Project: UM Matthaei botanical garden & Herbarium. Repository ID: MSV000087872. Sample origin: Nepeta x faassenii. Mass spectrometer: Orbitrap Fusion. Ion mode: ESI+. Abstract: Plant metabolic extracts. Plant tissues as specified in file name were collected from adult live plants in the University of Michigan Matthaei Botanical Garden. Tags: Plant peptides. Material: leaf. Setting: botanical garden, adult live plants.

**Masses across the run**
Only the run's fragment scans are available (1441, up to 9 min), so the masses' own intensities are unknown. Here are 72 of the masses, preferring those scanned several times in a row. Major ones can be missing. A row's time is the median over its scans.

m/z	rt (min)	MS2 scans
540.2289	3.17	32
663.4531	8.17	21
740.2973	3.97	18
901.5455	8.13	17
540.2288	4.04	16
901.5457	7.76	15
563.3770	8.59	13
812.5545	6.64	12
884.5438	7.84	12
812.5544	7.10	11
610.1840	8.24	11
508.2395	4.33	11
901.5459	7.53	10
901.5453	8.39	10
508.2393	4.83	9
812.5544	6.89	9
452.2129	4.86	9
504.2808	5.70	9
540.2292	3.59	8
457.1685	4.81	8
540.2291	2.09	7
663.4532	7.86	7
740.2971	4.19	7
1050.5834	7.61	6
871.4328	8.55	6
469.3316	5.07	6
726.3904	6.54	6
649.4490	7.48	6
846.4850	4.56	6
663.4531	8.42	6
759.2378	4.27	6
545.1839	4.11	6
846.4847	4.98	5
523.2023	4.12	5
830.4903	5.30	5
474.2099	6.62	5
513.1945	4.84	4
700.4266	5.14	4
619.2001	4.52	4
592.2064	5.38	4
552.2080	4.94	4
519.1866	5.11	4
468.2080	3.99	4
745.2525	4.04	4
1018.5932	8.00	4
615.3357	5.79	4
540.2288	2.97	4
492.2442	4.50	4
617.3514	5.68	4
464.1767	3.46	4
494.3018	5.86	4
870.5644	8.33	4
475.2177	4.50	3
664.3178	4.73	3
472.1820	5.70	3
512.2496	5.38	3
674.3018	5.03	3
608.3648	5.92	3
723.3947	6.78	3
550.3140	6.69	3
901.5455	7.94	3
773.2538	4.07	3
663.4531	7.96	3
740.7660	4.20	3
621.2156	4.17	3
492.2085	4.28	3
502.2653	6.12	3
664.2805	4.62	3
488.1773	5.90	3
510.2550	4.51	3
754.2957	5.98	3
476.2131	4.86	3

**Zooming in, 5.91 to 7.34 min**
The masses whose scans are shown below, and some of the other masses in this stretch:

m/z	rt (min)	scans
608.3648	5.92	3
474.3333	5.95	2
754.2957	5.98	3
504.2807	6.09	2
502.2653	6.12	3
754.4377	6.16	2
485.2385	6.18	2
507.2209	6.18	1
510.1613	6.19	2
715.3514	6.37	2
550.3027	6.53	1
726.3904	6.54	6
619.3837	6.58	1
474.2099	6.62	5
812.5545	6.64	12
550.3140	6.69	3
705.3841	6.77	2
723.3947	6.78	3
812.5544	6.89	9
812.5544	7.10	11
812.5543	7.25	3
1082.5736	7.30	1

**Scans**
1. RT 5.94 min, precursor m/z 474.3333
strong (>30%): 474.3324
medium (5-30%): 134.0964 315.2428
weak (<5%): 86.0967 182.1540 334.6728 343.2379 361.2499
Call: Ion formula probably C27H44N3O4+. (p = 0.59).
Peak assignments: 474.3324 = C27H44N3O4+ precursor; 361.2499 = C21H33N2O3+; 343.2379 = C21H31N2O2+; 315.2428 = C20H31N2O+; 182.1540 = C11H20NO+; 134.0964 = C9H12N+; 86.0967 = C5H12N+

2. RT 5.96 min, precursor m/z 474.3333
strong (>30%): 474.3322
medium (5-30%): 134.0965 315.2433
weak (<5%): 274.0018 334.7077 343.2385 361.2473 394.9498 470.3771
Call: Ion formula probably C27H44N3O4+. (p = 0.59).
Peak assignments: 474.3322 = C27H44N3O4+ precursor; 361.2473 = C21H33N2O3+; 343.2385 = C21H31N2O2+; 315.2433 = C20H31N2O+; 134.0965 = C9H12N+

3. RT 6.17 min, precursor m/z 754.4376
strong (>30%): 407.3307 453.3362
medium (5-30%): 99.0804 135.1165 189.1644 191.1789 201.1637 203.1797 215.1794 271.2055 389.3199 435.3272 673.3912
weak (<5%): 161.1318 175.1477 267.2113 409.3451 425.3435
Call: C39H64NO13+; most likely C39H60O13 as [M+NH4]+. No structure assigned. (p = 0.91).
Peak assignments: 453.3362 = C30H45O3+; 435.3272 = C30H43O2+; 425.3435 = C29H45O2+; 409.3451 = C29H45O+; 407.3307 = C29H43O+; 389.3199 = C29H41+; 271.2055 = C19H27O+; 267.2113 = C20H27+; 215.1794 = C16H23+; 203.1797 = C15H23+; 201.1637 = C15H21+; 191.1789 = C14H23+; 189.1644 = C14H21+; 175.1477 = C13H19+; 161.1318 = C12H17+; 135.1165 = C10H15+; 99.0804 = C6H11O+

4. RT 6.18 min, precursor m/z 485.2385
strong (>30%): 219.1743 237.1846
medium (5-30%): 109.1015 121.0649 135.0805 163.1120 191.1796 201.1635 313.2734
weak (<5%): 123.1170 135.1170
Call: C24H37O10+; most likely C24H36O10 as [M+H]+. No structure assigned. (p = 0.95). Likely class: Prenol lipids.
Peak assignments: 237.1846 = C15H25O2+; 219.1743 = C15H23O+; 201.1635 = C15H21+; 191.1796 = C14H23+; 163.1120 = C11H15O+; 135.1170 = C10H15+; 135.0805 = C9H11O+; 123.1170 = C9H15+; 121.0649 = C8H9O+; 109.1015 = C8H13+

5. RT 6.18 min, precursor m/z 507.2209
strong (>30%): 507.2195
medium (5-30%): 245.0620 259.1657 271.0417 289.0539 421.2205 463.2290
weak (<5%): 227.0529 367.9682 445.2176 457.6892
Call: Appears at about the same time as scan 4, and the two masses fit one molecule, C24H36O10, as [M+H]+ there and [M+Na]+ here. That would make the ion C24H36NaO10+.
Peak assignments: 507.2195 = C24H36NaO10+ precursor; 463.2290 = C23H36NaO8+ loss of CO2; 421.2205 = C21H34NaO7+ loss of C3H2O3; 289.0539 = C9H14NaO9+; 271.0417 = C9H12NaO8+; 227.0529 = C8H12NaO6+

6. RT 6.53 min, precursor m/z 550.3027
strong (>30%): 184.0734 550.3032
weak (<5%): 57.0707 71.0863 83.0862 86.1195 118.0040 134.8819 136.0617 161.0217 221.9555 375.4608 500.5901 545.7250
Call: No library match. Formula: undetermined. Fragments with one fitting formula: 83.0862 C6H11+, 71.0863 C5H11+, 57.0707 C4H9+.

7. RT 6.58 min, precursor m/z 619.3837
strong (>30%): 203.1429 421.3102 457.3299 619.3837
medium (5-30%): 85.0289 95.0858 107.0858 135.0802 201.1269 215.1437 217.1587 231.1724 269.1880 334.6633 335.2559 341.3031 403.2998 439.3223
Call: Composition C35H55O9+; not identified further. (p = 0.96).
Peak assignments: 619.3837 = C35H55O9+ precursor; 457.3299 = C29H45O4+; 439.3223 = C29H43O3+; 421.3102 = C29H41O2+; 217.1587 = C15H21O+; 215.1437 = C15H19O+; 203.1429 = C14H19O+; 201.1269 = C14H17O+; 135.0802 = C9H11O+; 107.0858 = C8H11+; 95.0858 = C7H11+; 85.0289 = C4H5O2+

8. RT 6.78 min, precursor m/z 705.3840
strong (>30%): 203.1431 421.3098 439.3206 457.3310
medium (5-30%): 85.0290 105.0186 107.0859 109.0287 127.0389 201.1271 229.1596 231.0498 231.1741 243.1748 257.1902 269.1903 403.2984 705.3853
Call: C38H57O12+; most likely C38H56O12 as [M+H]+. No structure assigned. (p = 0.98).
Peak assignments: 705.3853 = C38H57O12+ precursor; 457.3310 = C29H45O4+; 439.3206 = C29H43O3+; 421.3098 = C29H41O2+; 403.2984 = C29H39O+; 269.1903 = C19H25O+; 257.1902 = C18H25O+; 243.1748 = C17H23O+; 231.1741 = C16H23O+; 231.0498 = C9H11O7+; 229.1596 = C16H21O+; 203.1431 = C14H19O+; 201.1271 = C14H17O+; 127.0389 = C6H7O3+; 109.0287 = C6H5O2+; 107.0859 = C8H11+; 105.0186 = C3H5O4+; 85.0290 = C4H5O2+

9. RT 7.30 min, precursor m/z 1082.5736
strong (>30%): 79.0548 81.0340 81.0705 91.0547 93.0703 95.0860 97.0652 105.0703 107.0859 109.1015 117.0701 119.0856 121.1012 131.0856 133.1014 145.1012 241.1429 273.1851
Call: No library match. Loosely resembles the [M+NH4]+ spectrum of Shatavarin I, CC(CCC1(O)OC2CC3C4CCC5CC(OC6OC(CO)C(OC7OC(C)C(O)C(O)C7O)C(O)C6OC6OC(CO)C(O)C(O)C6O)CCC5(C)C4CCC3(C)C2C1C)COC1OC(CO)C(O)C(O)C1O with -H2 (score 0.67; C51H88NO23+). Formula: undetermined. Fragments with one fitting formula: 145.1012 C11H13+, 133.1014 C10H13+, 131.0856 C10H11+, 121.1012 C9H13+, 119.0856 C9H11+, 117.0701 C9H9+, 109.1015 C8H13+, 107.0859 C8H11+, 105.0703 C8H9+, 97.0652 C6H9O+, 95.0860 C7H11+, 93.0703 C7H9+, 91.0547 C7H7+, 81.0705 C6H9+, 81.0340 C5H5O+, 79.0548 C6H7+. Possible markers: 91.0547 (benzyl or tropylium).

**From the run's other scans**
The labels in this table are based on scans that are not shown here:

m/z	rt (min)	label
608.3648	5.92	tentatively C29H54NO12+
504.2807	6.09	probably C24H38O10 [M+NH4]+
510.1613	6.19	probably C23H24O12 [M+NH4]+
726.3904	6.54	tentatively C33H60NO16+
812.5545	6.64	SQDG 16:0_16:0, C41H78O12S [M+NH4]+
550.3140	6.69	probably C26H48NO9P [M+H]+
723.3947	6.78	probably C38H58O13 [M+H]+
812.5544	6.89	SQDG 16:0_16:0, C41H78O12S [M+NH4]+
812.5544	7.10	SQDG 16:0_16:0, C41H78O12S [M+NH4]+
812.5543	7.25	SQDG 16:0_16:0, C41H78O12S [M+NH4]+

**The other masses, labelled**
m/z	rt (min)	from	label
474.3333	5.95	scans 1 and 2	tentatively C27H44N3O4+
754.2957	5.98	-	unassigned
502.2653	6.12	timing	probably [M+NH4]+ of the molecule that gives 485.2385 (C24H36O10)
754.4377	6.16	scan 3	probably C39H60O13 [M+NH4]+
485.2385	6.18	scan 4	probably C24H36O10 [M+H]+
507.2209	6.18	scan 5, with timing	probably [M+Na]+ of the molecule that gives 485.2385 (C24H36O10)
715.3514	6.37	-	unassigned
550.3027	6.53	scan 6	unassigned
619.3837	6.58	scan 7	C35H55O9+
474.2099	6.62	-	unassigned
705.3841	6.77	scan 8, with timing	probably [M+H-H2O]+ of the molecule that gives 723.3947 (C38H58O13)
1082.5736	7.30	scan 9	unassigned

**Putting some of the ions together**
- At 6.18 min, 3 masses probably come from one molecule, C24H36O10: 485.2385 [M+H]+, 507.2209 [M+Na]+ and 502.2653 [M+NH4]+.
- At 6.78 min, 2 masses probably come from one molecule, C38H58O13: 723.3947 [M+H]+ and 705.3841 [M+H-H2O]+.